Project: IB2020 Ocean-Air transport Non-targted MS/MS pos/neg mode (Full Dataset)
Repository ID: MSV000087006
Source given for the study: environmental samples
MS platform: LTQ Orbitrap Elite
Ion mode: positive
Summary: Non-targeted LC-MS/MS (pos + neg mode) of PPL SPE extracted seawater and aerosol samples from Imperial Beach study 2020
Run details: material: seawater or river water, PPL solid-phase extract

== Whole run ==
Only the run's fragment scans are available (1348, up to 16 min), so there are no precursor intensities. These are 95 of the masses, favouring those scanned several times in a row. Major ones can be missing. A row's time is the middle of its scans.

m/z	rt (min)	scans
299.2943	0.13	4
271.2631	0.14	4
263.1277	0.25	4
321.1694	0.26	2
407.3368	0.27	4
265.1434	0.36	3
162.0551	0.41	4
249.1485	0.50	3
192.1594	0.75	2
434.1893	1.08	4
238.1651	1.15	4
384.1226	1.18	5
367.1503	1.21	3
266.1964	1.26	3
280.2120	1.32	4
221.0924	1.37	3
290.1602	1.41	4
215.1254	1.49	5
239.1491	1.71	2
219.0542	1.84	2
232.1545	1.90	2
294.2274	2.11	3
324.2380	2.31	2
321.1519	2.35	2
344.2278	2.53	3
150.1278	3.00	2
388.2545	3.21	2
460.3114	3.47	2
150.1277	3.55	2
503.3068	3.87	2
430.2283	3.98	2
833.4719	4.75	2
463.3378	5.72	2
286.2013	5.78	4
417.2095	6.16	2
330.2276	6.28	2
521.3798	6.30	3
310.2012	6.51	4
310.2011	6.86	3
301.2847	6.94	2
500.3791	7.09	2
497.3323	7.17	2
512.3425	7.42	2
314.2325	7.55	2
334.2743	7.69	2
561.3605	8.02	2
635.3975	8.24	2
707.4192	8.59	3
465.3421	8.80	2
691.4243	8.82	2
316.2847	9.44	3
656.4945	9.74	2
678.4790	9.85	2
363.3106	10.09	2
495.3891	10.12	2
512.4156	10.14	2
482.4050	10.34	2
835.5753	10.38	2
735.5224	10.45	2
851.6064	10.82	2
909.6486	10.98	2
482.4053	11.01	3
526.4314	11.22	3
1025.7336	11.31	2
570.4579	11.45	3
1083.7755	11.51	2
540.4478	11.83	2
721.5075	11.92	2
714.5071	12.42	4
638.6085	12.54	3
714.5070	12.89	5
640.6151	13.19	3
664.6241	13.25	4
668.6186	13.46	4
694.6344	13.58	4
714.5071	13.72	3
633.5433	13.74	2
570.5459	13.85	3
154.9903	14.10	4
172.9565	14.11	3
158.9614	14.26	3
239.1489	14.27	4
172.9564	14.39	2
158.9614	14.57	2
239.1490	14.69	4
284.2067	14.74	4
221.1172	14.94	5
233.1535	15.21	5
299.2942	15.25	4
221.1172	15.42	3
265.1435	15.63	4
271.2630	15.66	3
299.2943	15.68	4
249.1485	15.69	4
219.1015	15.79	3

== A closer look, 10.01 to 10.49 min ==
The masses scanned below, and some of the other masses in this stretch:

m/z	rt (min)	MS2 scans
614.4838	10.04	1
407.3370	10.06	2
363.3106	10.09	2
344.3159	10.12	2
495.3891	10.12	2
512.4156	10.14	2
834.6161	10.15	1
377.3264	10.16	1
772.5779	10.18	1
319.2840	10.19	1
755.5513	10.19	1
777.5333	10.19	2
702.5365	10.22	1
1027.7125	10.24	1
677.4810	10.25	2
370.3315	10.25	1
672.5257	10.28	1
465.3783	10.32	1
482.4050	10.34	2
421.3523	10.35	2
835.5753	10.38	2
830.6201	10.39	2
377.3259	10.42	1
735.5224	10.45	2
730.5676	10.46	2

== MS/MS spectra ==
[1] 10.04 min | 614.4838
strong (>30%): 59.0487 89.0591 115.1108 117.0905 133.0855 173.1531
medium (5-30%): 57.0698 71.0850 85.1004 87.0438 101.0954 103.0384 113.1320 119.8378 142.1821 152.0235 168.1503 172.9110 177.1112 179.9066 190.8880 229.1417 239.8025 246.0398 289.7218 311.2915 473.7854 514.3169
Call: [M+NH4]+ of C31H64O10; a weak lead is CCCCCCCCCCCCCOCCOCCOCCOCCOCCOCCOCCOCCOCCO or something close to it. Estimated probability 0.52.
Assigned peaks:
- 57.0698 = C4H9+
- 59.0487 = C3H7O+
- 71.0850 = C5H11+
- 85.1004 = C6H13+
- 87.0438 = C4H7O2+
- 89.0591 = C4H9O2+
- 101.0954 = C6H13O+
- 103.0384 = C4H7O3+
- 113.1320 = C8H17+
- 115.1108 = C7H15O+
- 117.0905 = C6H13O2+
- 133.0855 = C6H13O3+
- 173.1531 = C10H21O2+
- 177.1112 = C8H17O4+
- 229.1417 = C12H21O4+
Possible structures for C31H64O10 [M+NH4]+ (probability):
- CCCCCCCCCCCCCOCCOCCOCCOCCOCCOCCOCCOCCOCCO (0.09)
- CCCCCCCCCCOCC(C)OCC(C)OCC(C)OCCOCCOCCOCCOCCOCCO (0.07)
- CCCCCCCOCC(C)OCC(C)OCC(C)OCC(C)OCC(C)OCC(C)OCCOCCOCCO (in silico) (0.05)
- not listed (0.79)

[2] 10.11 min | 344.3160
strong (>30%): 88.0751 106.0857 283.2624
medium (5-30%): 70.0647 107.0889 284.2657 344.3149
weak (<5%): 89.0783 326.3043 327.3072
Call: [M+H]+ of C20H41NO3; probably N,N-bis(2-hydroxyethyl)hexadecanamide, CCCCCCCCCCCCCCCC(=O)N(CCO)CCO or a near isomer. Estimated probability 0.78.
Assigned peaks:
- 70.0647 = C4H8N+
- 88.0751 = C4H10NO+
- 106.0857 = C4H12NO2+
- 283.2624 = C18H35O2+
- 344.3149 = C20H42NO3+ precursor

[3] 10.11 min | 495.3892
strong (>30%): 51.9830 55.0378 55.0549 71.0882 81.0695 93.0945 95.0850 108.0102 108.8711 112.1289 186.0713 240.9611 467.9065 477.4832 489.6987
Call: The ion is C26H55O8+. This scan alone may not settle the call.

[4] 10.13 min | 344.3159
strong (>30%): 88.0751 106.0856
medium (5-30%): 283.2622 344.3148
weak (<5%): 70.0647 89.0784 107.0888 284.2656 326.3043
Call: [M+H]+ of C20H41NO3; probably N,N-bis(2-hydroxyethyl)hexadecanamide, CCCCCCCCCCCCCCCC(=O)N(CCO)CCO or a near isomer. Estimated probability 0.78.
Assigned peaks:
- 88.0751 = C4H10NO+
- 106.0856 = C4H12NO2+
- 283.2622 = C18H35O2+
- 326.3043 = C20H40NO2+
- 344.3148 = C20H42NO3+ precursor

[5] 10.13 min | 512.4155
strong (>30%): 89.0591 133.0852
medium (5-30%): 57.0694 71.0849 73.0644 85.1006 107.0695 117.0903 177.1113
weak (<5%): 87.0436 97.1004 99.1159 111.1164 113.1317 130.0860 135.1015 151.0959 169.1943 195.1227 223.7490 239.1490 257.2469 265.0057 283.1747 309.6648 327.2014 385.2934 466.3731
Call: [M+NH4]+ of C26H54O8; a weak lead is Dodecylheptaglycol, CCCCCCCCCCCCOCCOCCOCCOCCOCCOCCOCCO or something close to it. Estimated probability 0.69.
Assigned peaks:
- 57.0694 = C4H9+
- 71.0849 = C5H11+
- 73.0644 = C4H9O+
- 85.1006 = C6H13+
- 89.0591 = C4H9O2+
- 97.1004 = C7H13+
- 107.0695 = C4H11O3+
- 117.0903 = C6H13O2+
- 133.0852 = C6H13O3+
- 177.1113 = C8H17O4+
- 257.2469 = C16H33O2+

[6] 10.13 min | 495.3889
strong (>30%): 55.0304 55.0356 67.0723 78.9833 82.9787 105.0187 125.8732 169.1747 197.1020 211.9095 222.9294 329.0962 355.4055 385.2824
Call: Tentative composition C26H55O8+. This scan alone may not settle the call.

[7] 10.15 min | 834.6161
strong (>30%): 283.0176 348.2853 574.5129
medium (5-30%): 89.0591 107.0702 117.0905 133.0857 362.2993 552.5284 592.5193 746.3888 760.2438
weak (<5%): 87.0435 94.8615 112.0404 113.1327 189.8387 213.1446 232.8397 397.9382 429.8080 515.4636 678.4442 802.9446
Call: Fragments with one fitting formula: 133.0857 C6H13O3+, 117.0905 C6H13O2+, 107.0702 C4H11O3+, 89.0591 C4H9O2+.

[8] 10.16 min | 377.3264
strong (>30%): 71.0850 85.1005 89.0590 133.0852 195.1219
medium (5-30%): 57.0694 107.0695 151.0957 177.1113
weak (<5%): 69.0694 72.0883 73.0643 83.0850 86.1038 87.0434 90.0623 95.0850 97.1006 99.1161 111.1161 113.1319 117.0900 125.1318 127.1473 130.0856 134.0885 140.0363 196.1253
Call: [M+H]+ of C21H44O5; a weak lead is 2-[2-[2-(2-tridecoxyethoxy)ethoxy]ethoxy]ethanol, CCCCCCCCCCCCCOCCOCCOCCOCCO or something close to it. Estimated probability 0.58.
Assigned peaks:
- 57.0694 = C4H9+
- 71.0850 = C5H11+
- 85.1005 = C6H13+
- 107.0695 = C4H11O3+
- 151.0957 = C6H15O4+
- 195.1219 = C8H19O5+

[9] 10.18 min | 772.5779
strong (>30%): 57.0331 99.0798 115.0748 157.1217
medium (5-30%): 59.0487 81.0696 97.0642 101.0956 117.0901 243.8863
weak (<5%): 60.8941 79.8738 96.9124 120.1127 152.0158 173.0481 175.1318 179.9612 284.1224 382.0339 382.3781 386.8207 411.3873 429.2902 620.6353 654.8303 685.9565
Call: Likely formula C39H78O13 ([M+NH4]+, ion C39H82NO13+). Estimated probability 0.81.
Assigned peaks:
- 57.0331 = C3H5O+
- 59.0487 = C3H7O+
- 81.0696 = C6H9+
- 97.0642 = C6H9O+
- 99.0798 = C6H11O+
- 101.0956 = C6H13O+
- 115.0748 = C6H11O2+
- 117.0901 = C6H13O2+
- 157.1217 = C9H17O2+
Possible structures for C39H78O13 [M+NH4]+ (probability):
- C=CCOCC(C)OCC(C)OCC(C)OCC(C)OCC(C)OCC(C)OCC(C)OCC(C)OCC(C)OCC(C)OCC(C)OCC(C)O (in silico) (0.13)
- C=CCOC(C)COC(C)COC(C)COC(C)COC(C)COC(C)COC(C)COC(C)COC(C)COC(C)COC(C)COC(C)CO (in silico) (0.06)
- not listed (0.81)

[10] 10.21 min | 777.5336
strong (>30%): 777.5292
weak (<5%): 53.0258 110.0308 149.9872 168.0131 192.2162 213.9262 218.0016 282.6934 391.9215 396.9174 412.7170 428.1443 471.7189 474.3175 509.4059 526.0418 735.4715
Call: Comes out with scan 9, and together they fit one molecule, C39H78O13, as [M+NH4]+ there and [M+Na]+ here. So this ion is probably C39H78NaO13+.

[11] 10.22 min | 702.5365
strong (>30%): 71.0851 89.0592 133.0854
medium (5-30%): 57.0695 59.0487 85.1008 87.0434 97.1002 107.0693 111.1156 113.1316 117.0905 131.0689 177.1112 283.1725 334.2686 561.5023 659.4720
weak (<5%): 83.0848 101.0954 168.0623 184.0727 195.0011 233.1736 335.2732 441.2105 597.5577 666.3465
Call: Likely formula C35H72O12 ([M+NH4]+, ion C35H76NO12+). Estimated probability 0.92.
Assigned peaks:
- 57.0695 = C4H9+
- 59.0487 = C3H7O+
- 71.0851 = C5H11+
- 85.1008 = C6H13+
- 87.0434 = C4H7O2+
- 89.0592 = C4H9O2+
- 97.1002 = C7H13+
- 107.0693 = C4H11O3+
- 111.1156 = C8H15+
- 113.1316 = C8H17+
- 117.0905 = C6H13O2+
- 131.0689 = C6H11O3+
- 133.0854 = C6H13O3+
- 177.1112 = C8H17O4+

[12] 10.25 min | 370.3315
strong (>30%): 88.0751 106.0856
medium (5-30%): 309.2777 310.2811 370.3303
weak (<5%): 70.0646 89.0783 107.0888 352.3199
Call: Level 3: C22H43NO3 | [M+H]+ | FA 18:1 amide of diethanolamine or isomer.
Assigned peaks:
- 70.0646 = C4H8N+
- 88.0751 = C4H10NO+
- 106.0856 = C4H12NO2+
- 309.2777 = C20H37O2+
- 352.3199 = C22H42NO2+
- 370.3303 = C22H44NO3+ precursor

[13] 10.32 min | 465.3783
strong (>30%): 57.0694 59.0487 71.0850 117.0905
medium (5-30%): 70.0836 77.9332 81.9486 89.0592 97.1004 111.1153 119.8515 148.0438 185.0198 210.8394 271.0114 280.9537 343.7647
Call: Likely formula C25H52O7 ([M+H]+, ion C25H53O7+). Estimated probability 0.85. Class: Organooxygen compounds.
Assigned peaks:
- 57.0694 = C4H9+
- 59.0487 = C3H7O+
- 71.0850 = C5H11+
- 97.1004 = C7H13+
- 117.0905 = C6H13O2+

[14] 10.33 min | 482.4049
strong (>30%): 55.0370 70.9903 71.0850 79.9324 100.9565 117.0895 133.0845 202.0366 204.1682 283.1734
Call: Appears at about the same time as scan 13, and the two masses fit one molecule, C25H52O7, as [M+H]+ there and [M+NH4]+ here. The ion is then C25H56NO7+.
Assigned peaks:
- 71.0850 = C5H11+
- 117.0895 = C6H13O2+
- 283.1734 = C12H27O7+
Possible structures for C25H52O7 [M+NH4]+ (probability):
- CCCCCCCCCCCCCOCCOCCOCCOCCOCCOCCO (0.22)
- CCCCCCCCCCCC(C)OCCOCCOCCOCCOCCOCCO (in silico) (0.06)
- not listed (0.72)

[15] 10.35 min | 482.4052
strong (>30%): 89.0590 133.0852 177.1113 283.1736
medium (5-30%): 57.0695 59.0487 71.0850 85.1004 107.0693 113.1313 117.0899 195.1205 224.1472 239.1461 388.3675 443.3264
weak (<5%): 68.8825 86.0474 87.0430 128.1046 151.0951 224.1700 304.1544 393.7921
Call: Elutes with scan 13, and together they fit one molecule, C25H52O7, as [M+H]+ there and [M+NH4]+ here. That would make the ion C25H56NO7+.
Assigned peaks:
- 57.0695 = C4H9+
- 59.0487 = C3H7O+
- 71.0850 = C5H11+
- 85.1004 = C6H13+
- 87.0430 = C4H7O2+
- 107.0693 = C4H11O3+
- 113.1313 = C8H17+
- 117.0899 = C6H13O2+
- 283.1736 = C12H27O7+
Possible structures for C25H52O7 [M+NH4]+ (probability):
- CCCCCCCCCCCCCOCCOCCOCCOCCOCCOCCO (0.27)
- CCCCCCCCCCCC(C)OCCOCCOCCOCCOCCOCCO (in silico) (0.08)
- not listed (0.65)

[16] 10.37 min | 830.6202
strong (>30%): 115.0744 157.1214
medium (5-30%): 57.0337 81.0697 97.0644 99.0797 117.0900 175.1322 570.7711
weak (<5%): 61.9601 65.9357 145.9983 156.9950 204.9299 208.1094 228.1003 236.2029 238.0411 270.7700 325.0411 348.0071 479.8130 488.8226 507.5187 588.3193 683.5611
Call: Tentative composition C42H88NO14+. Estimated probability 0.63.
Assigned peaks:
- 57.0337 = C3H5O+
- 81.0697 = C6H9+
- 97.0644 = C6H9O+
- 99.0797 = C6H11O+
- 115.0744 = C6H11O2+
- 117.0900 = C6H13O2+
- 157.1214 = C9H17O2+
- 175.1322 = C9H19O3+
- 228.1003 = C14H14NO2+
Possible structures for C42H84O14 [M+NH4]+ (probability):
- C=CCOCC(C)OCC(C)OCC(C)OCC(C)OCC(C)OCC(C)OCC(C)OCC(C)OCC(C)OCC(C)OCC(C)OCC(C)OCC(C)O (in silico) (0.15)
- not listed (0.85)

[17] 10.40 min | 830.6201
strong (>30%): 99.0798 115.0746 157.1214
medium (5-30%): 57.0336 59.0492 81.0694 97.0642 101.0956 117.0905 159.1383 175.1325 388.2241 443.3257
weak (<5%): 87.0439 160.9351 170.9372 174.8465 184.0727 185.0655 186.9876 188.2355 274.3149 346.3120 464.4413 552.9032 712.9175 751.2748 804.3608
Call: Tentative composition C42H88NO14+. Estimated probability 0.63.
Assigned peaks:
- 57.0336 = C3H5O+
- 59.0492 = C3H7O+
- 81.0694 = C6H9+
- 97.0642 = C6H9O+
- 99.0798 = C6H11O+
- 101.0956 = C6H13O+
- 115.0746 = C6H11O2+
- 117.0905 = C6H13O2+
- 157.1214 = C9H17O2+
- 175.1325 = C9H19O3+
Possible structures for C42H84O14 [M+NH4]+ (probability):
- C=CCOCC(C)OCC(C)OCC(C)OCC(C)OCC(C)OCC(C)OCC(C)OCC(C)OCC(C)OCC(C)OCC(C)OCC(C)OCC(C)O (in silico) (0.15)
- not listed (0.85)

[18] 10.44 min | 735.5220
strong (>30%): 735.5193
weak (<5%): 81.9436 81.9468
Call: Tentative composition C37H76NaO12+. This ion alone may not settle the call.

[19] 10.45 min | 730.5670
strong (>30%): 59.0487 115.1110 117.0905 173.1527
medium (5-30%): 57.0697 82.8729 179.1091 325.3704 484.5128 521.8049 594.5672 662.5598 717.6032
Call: Likely formula C37H76O12 ([M+NH4]+, ion C37H80NO12+). Estimated probability 0.87.
Assigned peaks:
- 57.0697 = C4H9+
- 59.0487 = C3H7O+
- 115.1110 = C7H15O+
- 117.0905 = C6H13O2+
- 173.1527 = C10H21O2+
Possible structures for C37H76O12 [M+NH4]+ (probability):
- CCCCOCC(C)OCC(C)OCC(C)OCC(C)OCC(C)OCC(C)OCC(C)OCC(C)OCC(C)OCC(C)OCC(C)O (0.35)
- CCCCOC(C)COC(C)COC(C)COC(C)COC(C)COC(C)COC(C)COC(C)COC(C)COC(C)COC(C)CO (0.20)
- CCCCOCCCOCCCOCCCOCCCOCCCOCCCOCCCOCCCOCCCOCCCOCCCO (0.03)
- not listed (0.42)

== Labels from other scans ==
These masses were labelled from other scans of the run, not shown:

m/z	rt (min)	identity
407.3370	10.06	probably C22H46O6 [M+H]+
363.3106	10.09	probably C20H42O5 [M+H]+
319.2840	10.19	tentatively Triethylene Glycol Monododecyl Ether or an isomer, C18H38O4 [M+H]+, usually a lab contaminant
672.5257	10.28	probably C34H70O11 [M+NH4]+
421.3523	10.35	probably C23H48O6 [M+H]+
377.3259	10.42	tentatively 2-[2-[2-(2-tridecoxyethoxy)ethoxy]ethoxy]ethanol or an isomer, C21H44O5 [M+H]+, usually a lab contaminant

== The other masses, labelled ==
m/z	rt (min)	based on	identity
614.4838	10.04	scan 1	tentatively CCCCCCCCCCCCCOCCOCCOCCOCCOCCOCCOCCOCCOCCO or an isomer, C31H64O10 [M+NH4]+, usually a lab contaminant
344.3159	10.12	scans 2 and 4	likely N,N-bis(2-hydroxyethyl)hexadecanamide or an isomer, C20H41NO3 [M+H]+, usually a lab contaminant
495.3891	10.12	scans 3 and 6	probably C26H55O8+
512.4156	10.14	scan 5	tentatively Dodecylheptaglycol or an isomer, C26H54O8 [M+NH4]+, usually a lab contaminant
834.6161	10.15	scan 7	unassigned
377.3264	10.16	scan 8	tentatively 2-[2-[2-(2-tridecoxyethoxy)ethoxy]ethoxy]ethanol or an isomer, C21H44O5 [M+H]+, usually a lab contaminant
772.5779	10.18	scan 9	probably C39H78O13 [M+NH4]+
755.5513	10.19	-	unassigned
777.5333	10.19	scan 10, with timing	probably [M+Na]+ of the molecule that gives 772.5779 (C39H78O13)
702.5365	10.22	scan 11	probably C35H72O12 [M+NH4]+
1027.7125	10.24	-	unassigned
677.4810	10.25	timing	probably [M+Na]+ of the molecule that gives 672.5257 (C34H70O11)
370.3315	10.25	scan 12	tentatively FA 18:1 amide of diethanolamine or an isomer, C22H43NO3 [M+H]+, usually a lab contaminant
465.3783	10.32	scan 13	probably C25H52O7 [M+H]+
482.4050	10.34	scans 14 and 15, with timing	probably [M+NH4]+ of the molecule that gives 465.3783 (C25H52O7)
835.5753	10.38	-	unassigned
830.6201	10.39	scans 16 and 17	tentatively C42H88NO14+
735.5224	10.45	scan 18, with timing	probably [M+Na]+ of the molecule that gives 730.5676 (C37H76O12)
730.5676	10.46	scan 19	probably C37H76O12 [M+NH4]+

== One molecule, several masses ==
- At 10.18 min, 2 masses probably come from one molecule, C39H78O13: 772.5779 [M+NH4]+ and 777.5333 [M+Na]+.
- At 10.28 min, 2 masses probably come from one molecule, C34H70O11: 672.5257 [M+NH4]+ and 677.4810 [M+Na]+.
- At 10.32 min, 2 masses probably come from one molecule, C25H52O7: 465.3783 [M+H]+ and 482.4050 [M+NH4]+.
- At 10.46 min, 2 masses probably come from one molecule, C37H76O12: 730.5676 [M+NH4]+ and 735.5224 [M+Na]+.